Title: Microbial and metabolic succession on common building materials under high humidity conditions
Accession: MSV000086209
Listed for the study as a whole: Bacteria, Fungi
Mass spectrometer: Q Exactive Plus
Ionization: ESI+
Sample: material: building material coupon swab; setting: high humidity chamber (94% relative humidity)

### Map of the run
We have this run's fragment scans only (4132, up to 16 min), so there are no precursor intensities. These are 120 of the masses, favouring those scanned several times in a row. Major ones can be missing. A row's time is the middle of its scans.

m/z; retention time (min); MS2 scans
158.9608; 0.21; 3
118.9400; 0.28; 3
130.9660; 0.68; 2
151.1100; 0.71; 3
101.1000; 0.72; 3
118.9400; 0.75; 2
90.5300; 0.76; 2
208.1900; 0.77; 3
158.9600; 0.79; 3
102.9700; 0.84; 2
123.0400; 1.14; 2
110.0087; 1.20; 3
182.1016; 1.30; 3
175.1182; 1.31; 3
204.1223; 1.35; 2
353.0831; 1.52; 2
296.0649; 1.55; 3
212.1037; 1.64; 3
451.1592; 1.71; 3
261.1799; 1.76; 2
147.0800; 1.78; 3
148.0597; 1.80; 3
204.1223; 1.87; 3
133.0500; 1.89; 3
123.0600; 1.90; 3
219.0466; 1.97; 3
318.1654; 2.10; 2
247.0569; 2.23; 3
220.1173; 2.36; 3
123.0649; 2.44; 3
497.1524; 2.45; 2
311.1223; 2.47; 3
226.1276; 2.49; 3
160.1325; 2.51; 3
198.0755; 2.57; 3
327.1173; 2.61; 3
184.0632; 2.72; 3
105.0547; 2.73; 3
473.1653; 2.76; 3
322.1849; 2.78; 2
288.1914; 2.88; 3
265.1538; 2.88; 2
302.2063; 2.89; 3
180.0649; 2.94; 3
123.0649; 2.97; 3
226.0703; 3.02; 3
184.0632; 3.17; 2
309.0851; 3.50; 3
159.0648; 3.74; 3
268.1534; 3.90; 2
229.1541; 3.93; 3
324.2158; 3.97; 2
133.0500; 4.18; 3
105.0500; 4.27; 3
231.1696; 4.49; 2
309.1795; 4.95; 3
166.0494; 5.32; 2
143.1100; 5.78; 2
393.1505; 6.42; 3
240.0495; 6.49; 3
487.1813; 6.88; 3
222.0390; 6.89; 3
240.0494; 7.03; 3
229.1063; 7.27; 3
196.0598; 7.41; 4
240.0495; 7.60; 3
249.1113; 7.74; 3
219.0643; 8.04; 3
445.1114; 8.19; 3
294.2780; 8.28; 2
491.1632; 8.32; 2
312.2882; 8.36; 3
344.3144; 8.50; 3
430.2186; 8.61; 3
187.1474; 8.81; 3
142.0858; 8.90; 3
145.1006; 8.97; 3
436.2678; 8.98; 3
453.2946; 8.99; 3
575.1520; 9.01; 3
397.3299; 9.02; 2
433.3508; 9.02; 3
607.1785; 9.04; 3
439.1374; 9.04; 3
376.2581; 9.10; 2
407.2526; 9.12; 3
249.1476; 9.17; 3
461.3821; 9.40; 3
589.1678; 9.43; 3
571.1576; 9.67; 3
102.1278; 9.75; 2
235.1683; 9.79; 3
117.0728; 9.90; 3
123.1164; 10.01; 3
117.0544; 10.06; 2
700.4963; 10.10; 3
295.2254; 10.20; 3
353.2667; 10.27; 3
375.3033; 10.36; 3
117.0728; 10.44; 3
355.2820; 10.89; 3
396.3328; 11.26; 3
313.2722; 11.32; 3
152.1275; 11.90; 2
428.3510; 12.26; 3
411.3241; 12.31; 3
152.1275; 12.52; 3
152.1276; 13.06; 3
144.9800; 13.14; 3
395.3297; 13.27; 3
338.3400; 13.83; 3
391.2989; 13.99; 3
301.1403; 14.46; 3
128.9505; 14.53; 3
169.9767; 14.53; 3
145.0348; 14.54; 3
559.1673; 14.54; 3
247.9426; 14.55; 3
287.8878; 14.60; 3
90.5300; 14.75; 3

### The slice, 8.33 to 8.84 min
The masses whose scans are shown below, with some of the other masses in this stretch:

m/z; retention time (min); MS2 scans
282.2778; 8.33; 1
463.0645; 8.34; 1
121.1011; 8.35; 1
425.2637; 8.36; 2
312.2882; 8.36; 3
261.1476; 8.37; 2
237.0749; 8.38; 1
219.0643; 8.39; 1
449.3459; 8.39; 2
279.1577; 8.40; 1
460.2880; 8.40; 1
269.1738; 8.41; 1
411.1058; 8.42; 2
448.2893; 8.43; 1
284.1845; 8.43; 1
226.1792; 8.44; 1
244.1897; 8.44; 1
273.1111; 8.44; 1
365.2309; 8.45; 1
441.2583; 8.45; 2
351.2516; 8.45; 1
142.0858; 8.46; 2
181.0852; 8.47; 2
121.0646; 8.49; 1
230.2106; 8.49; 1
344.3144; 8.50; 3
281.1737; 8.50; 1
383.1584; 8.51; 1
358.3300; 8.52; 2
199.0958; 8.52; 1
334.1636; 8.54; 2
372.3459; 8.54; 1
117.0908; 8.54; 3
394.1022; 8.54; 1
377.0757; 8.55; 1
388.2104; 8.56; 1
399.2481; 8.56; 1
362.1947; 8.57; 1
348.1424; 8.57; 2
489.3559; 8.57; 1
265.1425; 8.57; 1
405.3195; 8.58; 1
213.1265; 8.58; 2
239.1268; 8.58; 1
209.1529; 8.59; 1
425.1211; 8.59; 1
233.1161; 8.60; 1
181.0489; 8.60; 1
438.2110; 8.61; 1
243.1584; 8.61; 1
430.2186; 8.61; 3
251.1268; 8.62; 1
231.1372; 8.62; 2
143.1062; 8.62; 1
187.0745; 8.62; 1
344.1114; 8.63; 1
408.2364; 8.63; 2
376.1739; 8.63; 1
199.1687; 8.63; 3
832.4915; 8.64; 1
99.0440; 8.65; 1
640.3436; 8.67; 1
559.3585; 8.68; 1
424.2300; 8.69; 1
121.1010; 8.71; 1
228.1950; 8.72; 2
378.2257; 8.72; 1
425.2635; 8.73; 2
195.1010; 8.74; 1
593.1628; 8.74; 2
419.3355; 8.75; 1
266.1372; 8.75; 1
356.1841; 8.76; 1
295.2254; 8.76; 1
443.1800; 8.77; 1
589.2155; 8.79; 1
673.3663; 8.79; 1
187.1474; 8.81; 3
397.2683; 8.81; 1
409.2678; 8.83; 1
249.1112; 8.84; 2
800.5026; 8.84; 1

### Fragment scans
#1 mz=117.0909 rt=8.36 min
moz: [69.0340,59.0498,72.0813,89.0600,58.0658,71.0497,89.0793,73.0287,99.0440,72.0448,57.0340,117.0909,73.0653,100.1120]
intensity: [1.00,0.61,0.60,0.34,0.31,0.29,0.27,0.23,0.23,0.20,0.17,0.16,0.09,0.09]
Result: Composition C6H13O2+; not identified further.
Annotated peaks:
  117.0909 C6H13O2+ (precursor)
  89.0600 C4H9O2+ loss of C2H4
  73.0653 C4H9O+ loss of C2H4O
  73.0287 C3H5O2+ loss of C3H8
  71.0497 C4H7O+ loss of C2H6O
  69.0340 C4H5O+
  59.0498 C3H7O+ loss of C3H6O
  57.0340 C3H5O+ loss of C3H8O

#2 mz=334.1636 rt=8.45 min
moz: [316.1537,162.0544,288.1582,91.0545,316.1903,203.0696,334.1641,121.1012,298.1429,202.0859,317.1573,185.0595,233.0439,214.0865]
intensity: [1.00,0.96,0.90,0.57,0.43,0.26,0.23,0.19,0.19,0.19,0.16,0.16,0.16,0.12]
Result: C18H24NO5+; most likely C18H23NO5 as [M+H]+. No structure assigned.
Annotated peaks:
  334.1641 C18H24NO5+ (precursor)
  316.1537 C18H22NO4+ loss of H2O
  298.1429 C18H20NO3+ loss of 2 H2O
  288.1582 C17H22NO3+ loss of CH2O2
  233.0439 C12H9O5+
  214.0865 C13H12NO2+
  203.0696 C12H11O3+
  202.0859 C12H12NO2+
  185.0595 C12H9O2+
  162.0544 C9H8NO2+
  121.1012 C9H13+
  91.0545 C7H7+

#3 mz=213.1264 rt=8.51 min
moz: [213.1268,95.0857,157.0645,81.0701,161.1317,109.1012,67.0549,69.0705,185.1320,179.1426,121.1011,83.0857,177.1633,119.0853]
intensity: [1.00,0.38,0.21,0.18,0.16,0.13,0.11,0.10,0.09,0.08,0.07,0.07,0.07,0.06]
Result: Composition C15H17O+; not identified further.
Annotated peaks:
  213.1268 C15H17O+ (precursor)
  185.1320 C14H17+ loss of CO
  157.0645 C11H9O+ loss of C4H8
  121.1011 C9H13+ loss of C6H4O
  119.0853 C9H11+ loss of C6H6O
  109.1012 C8H13+
  95.0857 C7H11+
  83.0857 C6H11+
  81.0701 C6H9+
  69.0705 C5H9+
  67.0549 C5H7+

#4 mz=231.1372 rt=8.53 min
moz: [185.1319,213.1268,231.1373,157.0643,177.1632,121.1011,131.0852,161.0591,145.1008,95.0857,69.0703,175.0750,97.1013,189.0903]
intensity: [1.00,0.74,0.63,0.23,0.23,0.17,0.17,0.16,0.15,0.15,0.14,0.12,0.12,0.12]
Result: Composition C15H19O2+; not identified further.
Annotated peaks:
  231.1373 C15H19O2+ (precursor)
  213.1268 C15H17O+ loss of H2O
  189.0903 C12H13O2+ loss of C3H6
  185.1319 C14H17+ loss of CH2O2
  175.0750 C11H11O2+ loss of C4H8
  161.0591 C10H9O2+ loss of C5H10
  157.0643 C11H9O+ loss of C4H10O
  145.1008 C11H13+ loss of C4H6O2
  131.0852 C10H11+
  121.1011 C9H13+
  97.1013 C7H13+
  95.0857 C7H11+
  69.0703 C5H9+

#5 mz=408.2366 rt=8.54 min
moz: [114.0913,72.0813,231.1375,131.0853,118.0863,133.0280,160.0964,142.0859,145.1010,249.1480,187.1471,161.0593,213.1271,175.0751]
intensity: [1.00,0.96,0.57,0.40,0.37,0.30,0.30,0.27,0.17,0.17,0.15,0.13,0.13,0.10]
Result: C22H34NO6+; most likely C22H33NO6 as [M+H]+. No structure assigned. Class: Naphthofurans.
Chance of each structure for C22H33NO6 [M+H]+:
  Berkedrimane B, CC(=O)NC(C(=O)OC1CCC(C)(C)C2CC=C3C(=O)OCC3(O)C12C)C(C)C (0.19)
  Minioluteumide E, CC(=O)NC(C(=O)OC1CC2C(C)(C)CCC(O)C2(C)C2=C1C(=O)OC2)C(C)C (0.03)
  not listed (0.78)
Annotated peaks:
  249.1480 C15H21O3+
  231.1375 C15H19O2+
  213.1271 C15H17O+
  187.1471 C14H19+
  175.0751 C11H11O2+
  161.0593 C10H9O2+
  160.0964 C7H14NO3+
  145.1010 C11H13+
  142.0859 C7H12NO2+
  133.0280 C8H5O2+
  131.0853 C10H11+
  118.0863 C5H12NO2+
  114.0913 C6H12NO+
  72.0813 C4H10N+

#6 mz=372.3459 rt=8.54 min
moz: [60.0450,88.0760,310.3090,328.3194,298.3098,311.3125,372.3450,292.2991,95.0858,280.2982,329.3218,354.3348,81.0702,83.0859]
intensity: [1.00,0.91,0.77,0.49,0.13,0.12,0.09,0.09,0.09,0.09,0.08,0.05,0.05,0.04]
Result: Tentative composition C22H46NO3+.
Annotated peaks:
  372.3450 C22H46NO3+ (precursor)
  354.3348 C22H44NO2+ loss of H2O
  328.3194 C20H42NO2+ loss of C2H4O
  310.3090 C20H40NO+ loss of C2H6O2
  298.3098 C19H40NO+ loss of C3H6O2
  292.2991 C20H38N+
  95.0858 C7H11+
  88.0760 C4H10NO+
  83.0859 C6H11+
  81.0702 C6H9+
  60.0450 C2H6NO+

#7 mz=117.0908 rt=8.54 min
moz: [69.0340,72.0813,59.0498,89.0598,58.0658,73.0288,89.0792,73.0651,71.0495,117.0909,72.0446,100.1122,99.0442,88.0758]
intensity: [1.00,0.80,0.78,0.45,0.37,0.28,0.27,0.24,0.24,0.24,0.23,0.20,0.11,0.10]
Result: Composition C6H13O2+; not identified further.
Annotated peaks:
  117.0909 C6H13O2+ (precursor)
  89.0598 C4H9O2+ loss of C2H4
  73.0651 C4H9O+ loss of C2H4O
  73.0288 C3H5O2+ loss of C3H8
  71.0495 C4H7O+ loss of C2H6O
  69.0340 C4H5O+
  59.0498 C3H7O+ loss of C3H6O

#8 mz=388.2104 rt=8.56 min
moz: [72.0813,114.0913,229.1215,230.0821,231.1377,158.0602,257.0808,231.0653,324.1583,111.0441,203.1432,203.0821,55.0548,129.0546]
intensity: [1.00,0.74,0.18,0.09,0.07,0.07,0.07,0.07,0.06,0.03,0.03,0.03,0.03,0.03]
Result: Tentative composition C22H30NO5+.
Annotated peaks:
  324.1583 C20H22NO3+
  257.0808 C15H13O4+
  231.1377 C15H19O2+
  231.0653 C13H11O4+
  230.0821 C13H12NO3+
  229.1215 C15H17O2+
  158.0602 C10H8NO+
  114.0913 C6H12NO+
  72.0813 C4H10N+

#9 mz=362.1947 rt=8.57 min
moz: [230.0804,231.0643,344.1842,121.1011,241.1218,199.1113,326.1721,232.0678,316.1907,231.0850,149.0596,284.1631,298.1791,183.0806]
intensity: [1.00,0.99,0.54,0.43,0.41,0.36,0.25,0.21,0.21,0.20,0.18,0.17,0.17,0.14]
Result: C20H28NO5+; most likely C20H27NO5 as [M+H]+. No structure assigned.
Annotated peaks:
  344.1842 C20H26NO4+ loss of H2O
  316.1907 C19H26NO3+ loss of CH2O2
  298.1791 C19H24NO2+ loss of CH2O2 + H2O
  284.1631 C18H22NO2+ loss of C2H6O3
  241.1218 C16H17O2+
  231.0643 C13H11O4+
  230.0804 C13H12NO3+
  199.1113 C14H15O+
  183.0806 C13H11O+
  149.0596 C9H9O2+
  121.1011 C9H13+

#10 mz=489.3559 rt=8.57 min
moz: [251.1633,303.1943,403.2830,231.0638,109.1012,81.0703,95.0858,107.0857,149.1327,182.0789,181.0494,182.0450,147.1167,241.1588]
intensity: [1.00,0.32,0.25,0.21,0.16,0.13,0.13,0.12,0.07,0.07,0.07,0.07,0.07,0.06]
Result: Composition C30H49O5+; not identified further.
Annotated peaks:
  403.2830 C25H39O4+ loss of C5H10O
  303.1943 C19H27O3+
  251.1633 C15H23O3+
  241.1588 C17H21O+
  181.0494 C9H9O4+
  149.1327 C11H17+
  147.1167 C11H15+
  109.1012 C8H13+
  107.0857 C8H11+
  95.0858 C7H11+
  81.0703 C6H9+

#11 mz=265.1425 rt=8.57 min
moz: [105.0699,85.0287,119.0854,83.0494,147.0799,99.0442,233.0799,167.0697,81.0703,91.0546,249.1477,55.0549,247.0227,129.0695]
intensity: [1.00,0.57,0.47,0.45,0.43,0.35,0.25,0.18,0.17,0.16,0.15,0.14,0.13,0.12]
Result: Composition C15H21O4+; not identified further.
Annotated peaks:
  167.0697 C9H11O3+ loss of C6H10O
  147.0799 C10H11O+
  129.0695 C10H9+
  119.0854 C9H11+
  105.0699 C8H9+
  99.0442 C5H7O2+
  91.0546 C7H7+
  85.0287 C4H5O2+
  83.0494 C5H7O+
  81.0703 C6H9+
  55.0549 C4H7+

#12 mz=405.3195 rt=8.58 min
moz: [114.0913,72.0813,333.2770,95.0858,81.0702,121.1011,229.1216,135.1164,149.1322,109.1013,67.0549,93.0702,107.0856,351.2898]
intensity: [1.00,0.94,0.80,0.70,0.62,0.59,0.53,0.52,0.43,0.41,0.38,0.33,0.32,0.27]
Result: C22H45O6+; most likely C22H44O6 as [M+H]+. No structure assigned. Class: Fatty Acyls.
Chance of each structure for C22H44O6 [M+H]+:
  3,5,10,14,15-pentahydroxy-12,16-dimethylicosan-2-one, CCCCC(C)C(O)C(O)CC(C)CC(O)CCCCC(O)CC(O)C(C)=O (0.11)
  9,10,12,13-tetrahydroxydocosanoic acid, CCCCCCCCCC(O)C(O)CC(O)C(O)CCCCCCCC(=O)O (0.06)
  CCCCCCCC(O)C(O)CCC(O)C(O)CCCCCCCCC(=O)O (in silico) (0.05)
  not listed (0.78)
Annotated peaks:
  351.2898 C22H39O3+ loss of 3 H2O
  333.2770 C22H37O2+
  149.1322 C11H17+
  135.1164 C10H15+
  121.1011 C9H13+
  109.1013 C8H13+
  107.0856 C8H11+
  95.0858 C7H11+
  93.0702 C7H9+
  81.0702 C6H9+
  67.0549 C5H7+

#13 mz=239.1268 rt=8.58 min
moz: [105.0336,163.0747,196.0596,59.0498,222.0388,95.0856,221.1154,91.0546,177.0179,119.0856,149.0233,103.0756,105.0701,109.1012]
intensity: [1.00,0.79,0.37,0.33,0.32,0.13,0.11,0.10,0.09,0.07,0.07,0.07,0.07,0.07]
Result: C13H19O4+; most likely C13H18O4 as [M+H]+. No structure assigned.
Chance of each structure for C13H18O4 [M+H]+:
  2-[2-(2-methoxyethoxy)ethoxy]-1-phenylethanone, COCCOCCOCC(=O)c1ccccc1 (0.14)
  1-(2-hydroxypropoxy)propan-2-yl benzoate, CC(O)COCC(C)OC(=O)c1ccccc1 (0.09)
  not listed (0.77)
Annotated peaks:
  163.0747 C10H11O2+ loss of C3H8O2
  119.0856 C9H11+
  109.1012 C8H13+
  105.0701 C8H9+
  105.0336 C7H5O+
  103.0756 C5H11O2+
  95.0856 C7H11+
  91.0546 C7H7+
  59.0498 C3H7O+

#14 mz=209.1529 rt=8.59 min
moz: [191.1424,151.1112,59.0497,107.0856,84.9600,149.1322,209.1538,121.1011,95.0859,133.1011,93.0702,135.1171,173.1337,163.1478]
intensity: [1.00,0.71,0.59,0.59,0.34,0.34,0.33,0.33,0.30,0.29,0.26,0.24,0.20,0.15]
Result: Composition C13H21O2+; not identified further.
Chance of each structure for C13H20O2 [M+H]+:
  CC(=O)C=CC12OC1(C)CCCC2(C)C (0.08)
  hydroxy-beta-ionone, CC(=O)C=CC1=C(C)CC(O)CC1(C)C (0.04)
  not listed (0.88)
Annotated peaks:
  209.1538 C13H21O2+ (precursor)
  191.1424 C13H19O+ loss of H2O
  163.1478 C12H19+ loss of CH2O2
  151.1112 C10H15O+ loss of C3H6O
  149.1322 C11H17+ loss of C2H4O2
  135.1171 C10H15+ loss of C3H6O2
  133.1011 C10H13+ loss of C3H8O2
  121.1011 C9H13+ loss of C4H8O2
  107.0856 C8H11+
  95.0859 C7H11+
  93.0702 C7H9+
  59.0497 C3H7O+

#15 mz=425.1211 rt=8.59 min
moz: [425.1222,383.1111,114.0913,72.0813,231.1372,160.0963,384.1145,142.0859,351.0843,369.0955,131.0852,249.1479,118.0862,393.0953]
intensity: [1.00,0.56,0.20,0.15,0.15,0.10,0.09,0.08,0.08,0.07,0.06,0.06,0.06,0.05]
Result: Composition C23H21O8+; not identified further. A better scan would help confirm this.

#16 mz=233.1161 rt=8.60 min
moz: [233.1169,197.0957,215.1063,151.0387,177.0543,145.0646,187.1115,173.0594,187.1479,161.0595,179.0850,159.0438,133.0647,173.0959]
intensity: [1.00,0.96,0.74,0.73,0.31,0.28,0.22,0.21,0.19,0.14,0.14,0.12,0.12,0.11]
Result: Composition C14H17O3+; not identified further.
Annotated peaks:
  233.1169 C14H17O3+ (precursor)
  215.1063 C14H15O2+ loss of H2O
  197.0957 C14H13O+ loss of 2 H2O
  187.1115 C13H15O+ loss of CH2O2
  179.0850 C14H11+ loss of 3 H2O
  177.0543 C10H9O3+ loss of C4H8
  173.0959 C12H13O+ loss of C2H4O2
  173.0594 C11H9O2+ loss of C3H8O
  161.0595 C10H9O2+ loss of C4H8O
  159.0438 C10H7O2+ loss of C4H10O
  151.0387 C8H7O3+ loss of C6H10
  145.0646 C10H9O+ loss of C4H8O2
  133.0647 C9H9O+

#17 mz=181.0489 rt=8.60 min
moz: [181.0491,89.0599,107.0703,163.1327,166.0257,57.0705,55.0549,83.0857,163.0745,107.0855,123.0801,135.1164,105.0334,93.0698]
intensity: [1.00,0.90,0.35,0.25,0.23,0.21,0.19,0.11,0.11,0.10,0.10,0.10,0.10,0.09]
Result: Tentative composition C9H9O4+. A better scan would help confirm this.

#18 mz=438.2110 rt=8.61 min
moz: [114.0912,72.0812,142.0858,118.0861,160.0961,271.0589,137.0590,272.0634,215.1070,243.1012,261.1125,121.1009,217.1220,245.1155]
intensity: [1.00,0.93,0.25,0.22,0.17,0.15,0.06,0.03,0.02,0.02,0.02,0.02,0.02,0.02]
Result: By mass alone: 118.0861 C5H12NO2+, 114.0912 C6H12NO+, 72.0812 C4H10N+. No formula scored well. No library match.

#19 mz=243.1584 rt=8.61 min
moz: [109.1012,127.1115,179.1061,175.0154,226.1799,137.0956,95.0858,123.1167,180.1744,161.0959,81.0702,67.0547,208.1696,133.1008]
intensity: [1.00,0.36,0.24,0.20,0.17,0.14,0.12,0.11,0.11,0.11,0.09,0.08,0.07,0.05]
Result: C13H23O4+; most likely C13H22O4 as [M+H]+. No structure assigned.
Chance of each structure for C13H22O4 [M+H]+:
  CCOC(=O)CC12OC(CCC1C)C(C)(C)O2 (0.05)
  ethyl 3-methyl-2-(6-oxoheptyl)oxirane-2-carboxylate, CCOC(=O)C1(CCCCCC(C)=O)OC1C (0.03)
  not listed (0.92)
Annotated peaks:
  179.1061 C11H15O2+
  161.0959 C11H13O+
  137.0956 C9H13O+
  133.1008 C10H13+
  127.1115 C8H15O+
  123.1167 C9H15+
  109.1012 C8H13+
  95.0858 C7H11+
  81.0702 C6H9+
  67.0547 C5H7+

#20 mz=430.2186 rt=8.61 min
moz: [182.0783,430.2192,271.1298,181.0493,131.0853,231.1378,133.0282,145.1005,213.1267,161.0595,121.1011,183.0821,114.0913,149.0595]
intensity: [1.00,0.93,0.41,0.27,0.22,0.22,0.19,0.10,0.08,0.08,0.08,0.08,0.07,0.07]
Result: Comes out with scan 5, and together they fit one molecule, C22H33NO6, as [M+H]+ there and [M+Na]+ here. [M+Na]+ of C22H33NO6; a weak lead is Berkedrimane B, CC(=O)NC(C(=O)OC1CCC(C)(C)C2CC=C3C(=O)OCC3(O)C12C)C(C)C or something close to it.
Chance of each structure for C22H33NO6 [M+Na]+:
  Berkedrimane B, CC(=O)NC(C(=O)OC1CCC(C)(C)C2CC=C3C(=O)OCC3(O)C12C)C(C)C (0.47)
  Minioluteumide E, CC(=O)NC(C(=O)OC1CC2C(C)(C)CCC(O)C2(C)C2=C1C(=O)OC2)C(C)C (0.10)
  Minioluteumide D, CC(=O)NC(C(=O)OC1CCC(C)(C)C2CC(O)C3=C(COC3=O)C12C)C(C)C (0.05)
  not listed (0.38)
Annotated peaks:
  430.2192 C22H33NNaO6+ (precursor)
  271.1298 C15H20NaO3+
  231.1378 C15H19O2+
  213.1267 C15H17O+
  182.0783 C7H13NNaO3+
  181.0493 C9H9O4+
  161.0595 C10H9O2+
  149.0595 C9H9O2+
  145.1005 C11H13+
  133.0282 C8H5O2+
  131.0853 C10H11+
  121.1011 C9H13+
  114.0913 C6H12NO+

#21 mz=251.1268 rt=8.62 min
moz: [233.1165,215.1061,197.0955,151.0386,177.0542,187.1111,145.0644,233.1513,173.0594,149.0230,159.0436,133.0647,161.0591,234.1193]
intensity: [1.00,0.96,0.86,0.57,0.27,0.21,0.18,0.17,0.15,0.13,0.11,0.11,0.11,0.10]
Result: [M+H]+ of C14H18O4; a weak lead is 8-hydroxy-3-(4-hydroxypentyl)-3,4-dihydroisochromen-1-one, CC(O)CCCC1Cc2cccc(O)c2C(=O)O1 or something close to it.
Chance of each structure for C14H18O4 [M+H]+:
  8-hydroxy-3-(4-hydroxypentyl)-3,4-dihydroisochromen-1-one, CC(O)CCCC1Cc2cccc(O)c2C(=O)O1 (0.13)
  not listed (0.87)
Annotated peaks:
  233.1165 C14H17O3+ loss of H2O
  215.1061 C14H15O2+ loss of 2 H2O
  197.0955 C14H13O+ loss of 3 H2O
  187.1111 C13H15O+ loss of CH2O2 + H2O
  177.0542 C10H9O3+ loss of C4H10O
  173.0594 C11H9O2+
  161.0591 C10H9O2+ loss of C4H10O2
  151.0386 C8H7O3+
  149.0230 C8H5O3+
  145.0644 C10H9O+
  133.0647 C9H9O+

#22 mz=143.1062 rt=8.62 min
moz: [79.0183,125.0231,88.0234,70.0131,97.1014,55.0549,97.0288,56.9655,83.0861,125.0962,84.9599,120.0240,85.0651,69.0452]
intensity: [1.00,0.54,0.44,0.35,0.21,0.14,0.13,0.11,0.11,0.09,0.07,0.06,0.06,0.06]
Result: C8H15O2+; most likely C8H14O2 as [M+H]+. No structure assigned. Much of the strong signal is not assigned to this ion.

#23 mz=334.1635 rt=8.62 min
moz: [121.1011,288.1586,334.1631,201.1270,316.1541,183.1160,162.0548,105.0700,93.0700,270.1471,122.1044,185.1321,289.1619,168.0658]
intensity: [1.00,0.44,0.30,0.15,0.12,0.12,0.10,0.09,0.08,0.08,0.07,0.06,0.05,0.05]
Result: C18H24NO5+; most likely C18H23NO5 as [M+H]+. No structure assigned.
Annotated peaks:
  334.1631 C18H24NO5+ (precursor)
  316.1541 C18H22NO4+ loss of H2O
  288.1586 C17H22NO3+ loss of CH2O2
  201.1270 C14H17O+
  185.1321 C14H17+
  183.1160 C14H15+
  168.0658 C8H10NO3+
  162.0548 C9H8NO2+
  121.1011 C9H13+
  105.0700 C8H9+
  93.0700 C7H9+

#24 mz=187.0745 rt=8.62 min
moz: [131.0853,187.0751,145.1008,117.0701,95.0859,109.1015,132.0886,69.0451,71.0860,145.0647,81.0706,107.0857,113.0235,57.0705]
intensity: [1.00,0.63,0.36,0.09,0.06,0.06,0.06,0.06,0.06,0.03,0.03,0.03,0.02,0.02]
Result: C12H11O2+; most likely C12H10O2 as [M+H]+. No structure assigned.
Chance of each structure for C12H10O2 [M+H]+:
  Chimaphilin, CC1=CC(=O)c2ccc(C)cc2C1=O (0.13)
  2,3-Dimethyl-1,4-naphthoquinone, CC1=C(C)C(=O)c2ccccc2C1=O (0.04)
  not listed (0.83)
Annotated peaks:
  187.0751 C12H11O2+ (precursor)
  131.0853 C10H11+ loss of C2O2
  117.0701 C9H9+ loss of C3H2O2

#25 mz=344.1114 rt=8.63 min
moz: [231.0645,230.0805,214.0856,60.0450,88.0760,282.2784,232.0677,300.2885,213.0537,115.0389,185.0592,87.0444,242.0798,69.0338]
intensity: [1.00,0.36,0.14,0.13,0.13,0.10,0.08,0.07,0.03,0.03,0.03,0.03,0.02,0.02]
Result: C18H18NO6+; most likely C18H17NO6 as [M+H]+. No structure assigned. Class: Pyrans.
Chance of each structure for C18H17NO6 [M+H]+:
  Pestalamide A, CC(CC(=O)NC(=O)c1coc(Cc2ccccc2)cc1=O)C(=O)O (0.51)
  CC(CC(=O)O)C(=O)NC(=O)c1coc(Cc2ccccc2)cc1=O (in silico) (0.03)
  not listed (0.46)
Annotated peaks:
  231.0645 C13H11O4+
  230.0805 C13H12NO3+
  214.0856 C13H12NO2+
  88.0760 C4H10NO+
  60.0450 C2H6NO+

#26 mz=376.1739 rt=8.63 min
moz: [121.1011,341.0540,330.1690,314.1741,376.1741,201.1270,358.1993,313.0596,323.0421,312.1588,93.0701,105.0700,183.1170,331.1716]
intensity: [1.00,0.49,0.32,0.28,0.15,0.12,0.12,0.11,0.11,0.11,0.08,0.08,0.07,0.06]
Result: C20H26NO6+; most likely C20H25NO6 as [M+H]+. No structure assigned.
Annotated peaks:
  376.1741 C20H26NO6+ (precursor)
  330.1690 C19H24NO4+ loss of CH2O2
  314.1741 C19H24NO3+ loss of CH2O3
  312.1588 C19H22NO3+ loss of CH2O2 + H2O
  201.1270 C14H17O+
  183.1170 C14H15+
  121.1011 C9H13+
  105.0700 C8H9+
  93.0701 C7H9+

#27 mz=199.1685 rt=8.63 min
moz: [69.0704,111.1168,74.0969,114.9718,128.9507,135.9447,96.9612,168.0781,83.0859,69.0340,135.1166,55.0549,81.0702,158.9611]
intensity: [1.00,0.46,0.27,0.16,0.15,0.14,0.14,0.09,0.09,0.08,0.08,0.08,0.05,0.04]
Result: C12H23O2+; most likely C12H22O2 as [M+H]+. No structure assigned.
Annotated peaks:
  135.1166 C10H15+
  111.1168 C8H15+ loss of C4H8O2
  83.0859 C6H11+
  81.0702 C6H9+
  69.0704 C5H9+
  69.0340 C4H5O+
  55.0549 C4H7+

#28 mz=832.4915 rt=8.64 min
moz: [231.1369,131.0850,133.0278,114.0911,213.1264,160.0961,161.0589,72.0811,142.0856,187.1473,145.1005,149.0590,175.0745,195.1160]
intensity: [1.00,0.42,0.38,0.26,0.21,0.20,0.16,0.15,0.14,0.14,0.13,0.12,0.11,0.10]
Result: Elutes with scan 5, and together they fit one molecule, C22H33NO6, as [M+H]+ there and [2M+NH4]+ here. [2M+NH4]+ of C22H33NO6; a weak lead is Berkedrimane B, CC(=O)NC(C(=O)OC1CCC(C)(C)C2CC=C3C(=O)OCC3(O)C12C)C(C)C or something close to it. This ion alone may not settle the call.
Annotated peaks:
  231.1369 C15H19O2+
  213.1264 C15H17O+
  195.1160 C15H15+
  187.1473 C14H19+
  175.0745 C11H11O2+
  161.0589 C10H9O2+
  160.0961 C7H14NO3+
  149.0590 C9H9O2+
  145.1005 C11H13+
  142.0856 C7H12NO2+
  133.0278 C8H5O2+
  131.0850 C10H11+
  114.0911 C6H12NO+
  72.0811 C4H10N+

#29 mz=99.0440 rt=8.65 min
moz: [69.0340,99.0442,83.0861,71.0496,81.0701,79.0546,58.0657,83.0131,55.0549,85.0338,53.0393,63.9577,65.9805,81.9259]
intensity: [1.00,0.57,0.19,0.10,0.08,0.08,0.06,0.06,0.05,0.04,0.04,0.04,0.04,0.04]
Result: Tentative composition C5H7O2+.
Annotated peaks:
  99.0442 C5H7O2+ (precursor)
  83.0131 C4H3O2+ loss of CH4
  71.0496 C4H7O+ loss of CO
  69.0340 C4H5O+ loss of CH2O
  55.0549 C4H7+ loss of CO2
  53.0393 C4H5+ loss of CH2O2

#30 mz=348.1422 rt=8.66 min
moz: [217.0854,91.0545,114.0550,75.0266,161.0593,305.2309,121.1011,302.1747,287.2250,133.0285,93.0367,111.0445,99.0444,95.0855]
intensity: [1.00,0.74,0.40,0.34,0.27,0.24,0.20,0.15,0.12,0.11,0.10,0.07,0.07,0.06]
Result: By mass alone: 121.1011 C9H13+, 114.0550 C5H8NO2+, 111.0445 C6H7O2+, 99.0444 C5H7O2+, 95.0855 C7H11+, 91.0545 C7H7+. Formula candidates: C18H22NO6+ 0.49. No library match.

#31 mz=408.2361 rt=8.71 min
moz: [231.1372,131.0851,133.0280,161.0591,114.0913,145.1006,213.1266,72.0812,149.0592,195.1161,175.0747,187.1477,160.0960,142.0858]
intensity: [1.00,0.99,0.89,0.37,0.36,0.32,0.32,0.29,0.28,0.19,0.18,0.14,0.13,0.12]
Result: Comes out with scan 20, and the two masses fit one molecule, C22H33NO6, as [M+Na]+ there and [M+H]+ here. The ion is then C22H34NO6+.
Chance of each structure for C22H33NO6 [M+H]+:
  Berkedrimane B, CC(=O)NC(C(=O)OC1CCC(C)(C)C2CC=C3C(=O)OCC3(O)C12C)C(C)C (0.46)
  Minioluteumide D, CC(=O)NC(C(=O)OC1CCC(C)(C)C2CC(O)C3=C(COC3=O)C12C)C(C)C (0.08)
  not listed (0.46)
Annotated peaks:
  231.1372 C15H19O2+
  213.1266 C15H17O+
  195.1161 C15H15+
  187.1477 C14H19+
  175.0747 C11H11O2+
  161.0591 C10H9O2+
  160.0960 C7H14NO3+
  149.0592 C9H9O2+
  145.1006 C11H13+
  142.0858 C7H12NO2+
  133.0280 C8H5O2+
  131.0851 C10H11+
  114.0913 C6H12NO+
  72.0812 C4H10N+

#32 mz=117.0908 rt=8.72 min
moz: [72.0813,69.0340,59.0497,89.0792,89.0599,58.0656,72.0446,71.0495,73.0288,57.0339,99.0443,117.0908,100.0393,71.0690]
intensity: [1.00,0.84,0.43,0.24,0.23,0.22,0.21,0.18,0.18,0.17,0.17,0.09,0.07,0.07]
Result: C6H13O2+; most likely C6H12O2 as [M+H]+. No structure assigned.
Chance of each structure for C6H12O2 [M+H]+:
  Diacetone alcohol, CC(=O)CC(C)(C)O (0.21)
  not listed (0.79)
Annotated peaks:
  117.0908 C6H13O2+ (precursor)
  89.0599 C4H9O2+ loss of C2H4
  73.0288 C3H5O2+ loss of C3H8
  71.0495 C4H7O+ loss of C2H6O
  69.0340 C4H5O+
  59.0497 C3H7O+ loss of C3H6O
  57.0339 C3H5O+ loss of C3H8O

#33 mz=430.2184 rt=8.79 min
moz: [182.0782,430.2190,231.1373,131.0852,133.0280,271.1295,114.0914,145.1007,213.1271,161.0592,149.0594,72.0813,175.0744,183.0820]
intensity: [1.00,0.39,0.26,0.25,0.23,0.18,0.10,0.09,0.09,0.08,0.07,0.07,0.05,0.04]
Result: This mass peaks at the same time as that of scan 5, and together they fit one molecule, C22H33NO6, as [M+H]+ there and [M+Na]+ here. [M+Na]+ of C22H33NO6; a weak lead is Berkedrimane B, CC(=O)NC(C(=O)OC1CCC(C)(C)C2CC=C3C(=O)OCC3(O)C12C)C(C)C or something close to it.
Chance of each structure for C22H33NO6 [M+Na]+:
  Berkedrimane B, CC(=O)NC(C(=O)OC1CCC(C)(C)C2CC=C3C(=O)OCC3(O)C12C)C(C)C (0.49)
  Minioluteumide E, CC(=O)NC(C(=O)OC1CC2C(C)(C)CCC(O)C2(C)C2=C1C(=O)OC2)C(C)C (0.10)
  Minioluteumide D, CC(=O)NC(C(=O)OC1CCC(C)(C)C2CC(O)C3=C(COC3=O)C12C)C(C)C (0.05)
  not listed (0.36)
Annotated peaks:
  430.2190 C22H33NNaO6+ (precursor)
  271.1295 C15H20NaO3+
  231.1373 C15H19O2+
  213.1271 C15H17O+
  182.0782 C7H13NNaO3+
  175.0744 C11H11O2+
  161.0592 C10H9O2+
  149.0594 C9H9O2+
  145.1007 C11H13+
  133.0280 C8H5O2+
  131.0852 C10H11+
  114.0914 C6H12NO+
  72.0813 C4H10N+

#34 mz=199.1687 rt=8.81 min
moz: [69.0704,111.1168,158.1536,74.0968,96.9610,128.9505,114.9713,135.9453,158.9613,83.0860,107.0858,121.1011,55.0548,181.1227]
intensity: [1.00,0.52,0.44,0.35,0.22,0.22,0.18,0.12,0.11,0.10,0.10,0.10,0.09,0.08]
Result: C12H23O2+; most likely C12H22O2 as [M+H]+. No structure assigned.

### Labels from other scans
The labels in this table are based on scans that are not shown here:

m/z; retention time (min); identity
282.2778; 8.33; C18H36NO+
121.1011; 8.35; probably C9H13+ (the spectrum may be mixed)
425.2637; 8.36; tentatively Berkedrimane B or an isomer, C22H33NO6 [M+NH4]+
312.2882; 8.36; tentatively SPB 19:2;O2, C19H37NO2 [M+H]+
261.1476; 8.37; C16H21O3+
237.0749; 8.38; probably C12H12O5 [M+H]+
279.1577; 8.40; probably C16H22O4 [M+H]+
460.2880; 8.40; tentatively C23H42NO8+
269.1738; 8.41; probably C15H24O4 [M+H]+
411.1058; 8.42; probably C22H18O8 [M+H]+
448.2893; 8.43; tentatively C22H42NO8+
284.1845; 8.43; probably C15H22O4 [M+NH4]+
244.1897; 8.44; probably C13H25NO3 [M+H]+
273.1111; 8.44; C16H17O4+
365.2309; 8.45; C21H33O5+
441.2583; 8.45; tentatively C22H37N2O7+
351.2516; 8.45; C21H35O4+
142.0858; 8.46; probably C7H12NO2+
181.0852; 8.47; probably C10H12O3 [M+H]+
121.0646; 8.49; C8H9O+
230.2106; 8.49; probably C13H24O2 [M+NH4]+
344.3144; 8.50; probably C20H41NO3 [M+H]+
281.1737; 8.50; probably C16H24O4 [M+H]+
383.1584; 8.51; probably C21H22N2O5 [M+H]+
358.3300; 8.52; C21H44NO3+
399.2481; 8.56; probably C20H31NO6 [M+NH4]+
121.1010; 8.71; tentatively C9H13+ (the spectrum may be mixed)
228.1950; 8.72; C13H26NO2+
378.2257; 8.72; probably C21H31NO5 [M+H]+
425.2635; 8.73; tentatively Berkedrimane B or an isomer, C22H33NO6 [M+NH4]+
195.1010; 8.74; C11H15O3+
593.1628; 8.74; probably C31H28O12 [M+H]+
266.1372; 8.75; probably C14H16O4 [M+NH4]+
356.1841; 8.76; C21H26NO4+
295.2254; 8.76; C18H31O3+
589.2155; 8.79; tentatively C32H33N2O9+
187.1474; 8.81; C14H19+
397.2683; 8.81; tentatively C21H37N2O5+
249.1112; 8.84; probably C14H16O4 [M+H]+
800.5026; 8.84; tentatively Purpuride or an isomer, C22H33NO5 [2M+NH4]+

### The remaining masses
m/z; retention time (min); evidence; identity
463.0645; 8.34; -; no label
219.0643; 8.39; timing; probably [M+H-H2O]+ of the molecule that gives 237.0749 (C12H12O5)
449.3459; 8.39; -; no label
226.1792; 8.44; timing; probably [M+H-H2O]+ of the molecule that gives 244.1897 (C13H25NO3)
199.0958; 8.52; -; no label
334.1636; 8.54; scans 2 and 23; probably C18H23NO5 [M+H]+
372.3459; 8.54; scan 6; tentatively C22H46NO3+
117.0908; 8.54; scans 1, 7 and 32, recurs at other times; probably C6H12O2 [M+H]+ (perhaps background, or a peak's tail)
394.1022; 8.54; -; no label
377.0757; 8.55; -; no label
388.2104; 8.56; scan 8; tentatively C22H30NO5+
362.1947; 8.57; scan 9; probably C20H27NO5 [M+H]+
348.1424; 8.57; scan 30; no label
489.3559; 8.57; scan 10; C30H49O5+
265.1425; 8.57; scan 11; C15H21O4+
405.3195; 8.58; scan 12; probably C22H44O6 [M+H]+
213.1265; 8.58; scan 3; C15H17O+
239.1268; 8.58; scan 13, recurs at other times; probably C13H18O4 [M+H]+ (perhaps background, or a peak's tail)
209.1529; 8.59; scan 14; C13H21O2+
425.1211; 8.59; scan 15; probably C23H21O8+
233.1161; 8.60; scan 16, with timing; probably [M+H-H2O]+ of the molecule that gives 251.1268 (C14H18O4)
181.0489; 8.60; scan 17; tentatively C9H9O4+
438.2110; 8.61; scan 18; no label
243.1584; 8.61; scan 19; probably C13H22O4 [M+H]+
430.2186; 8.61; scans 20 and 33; tentatively Berkedrimane B or an isomer, C22H33NO6 [M+Na]+
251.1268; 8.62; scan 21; tentatively 8-hydroxy-3-(4-hydroxypentyl)-3,4-dihydroisochromen-1-one or an isomer, C14H18O4 [M+H]+
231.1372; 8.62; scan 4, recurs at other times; C15H19O2+ (perhaps background, or a peak's tail)
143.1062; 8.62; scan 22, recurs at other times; probably C8H14O2 [M+H]+ (the spectrum may be mixed) (perhaps background, or a peak's tail)
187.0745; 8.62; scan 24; probably C12H10O2 [M+H]+
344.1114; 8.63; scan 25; probably C18H17NO6 [M+H]+
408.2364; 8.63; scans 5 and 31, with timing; probably [M+H]+ of the molecule that gives 430.2186 (tentatively Berkedrimane B or an isomer)
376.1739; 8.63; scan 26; probably C20H25NO6 [M+H]+
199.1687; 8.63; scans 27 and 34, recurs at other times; probably C12H22O2 [M+H]+ (perhaps background, or a peak's tail)
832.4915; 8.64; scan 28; tentatively Berkedrimane B or an isomer, C22H33NO6 [2M+NH4]+
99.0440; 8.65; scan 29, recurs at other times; tentatively C5H7O2+ (perhaps background, or a peak's tail)
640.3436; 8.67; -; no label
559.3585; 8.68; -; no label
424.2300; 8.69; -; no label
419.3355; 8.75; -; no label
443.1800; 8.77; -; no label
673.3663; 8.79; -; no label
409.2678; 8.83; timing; probably [M+NH4]+ of the molecule that gives 800.5026 (tentatively Purpuride or an isomer)

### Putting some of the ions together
- At 8.38 min, 2 masses probably come from one molecule, C12H12O5: 237.0749 [M+H]+ and 219.0643 [M+H-H2O]+.
- At 8.44 min, 2 masses probably come from one molecule, C13H25NO3: 244.1897 [M+H]+ and 226.1792 [M+H-H2O]+.
- At 8.61 min, 2 masses probably come from one molecule, tentatively Berkedrimane B or an isomer (C22H33NO6): 430.2186 [M+Na]+ and 408.2364 [M+H]+.
- At 8.62 min, 2 masses probably come from one molecule, tentatively 8-hydroxy-3-(4-hydroxypentyl)-3,4-dihydroisochromen-1-one or an isomer (C14H18O4): 251.1268 [M+H]+ and 233.1161 [M+H-H2O]+.
- At 8.84 min, 2 masses probably come from one molecule, tentatively Purpuride or an isomer (C22H33NO5): 800.5026 [2M+NH4]+ and 409.2678 [M+NH4]+.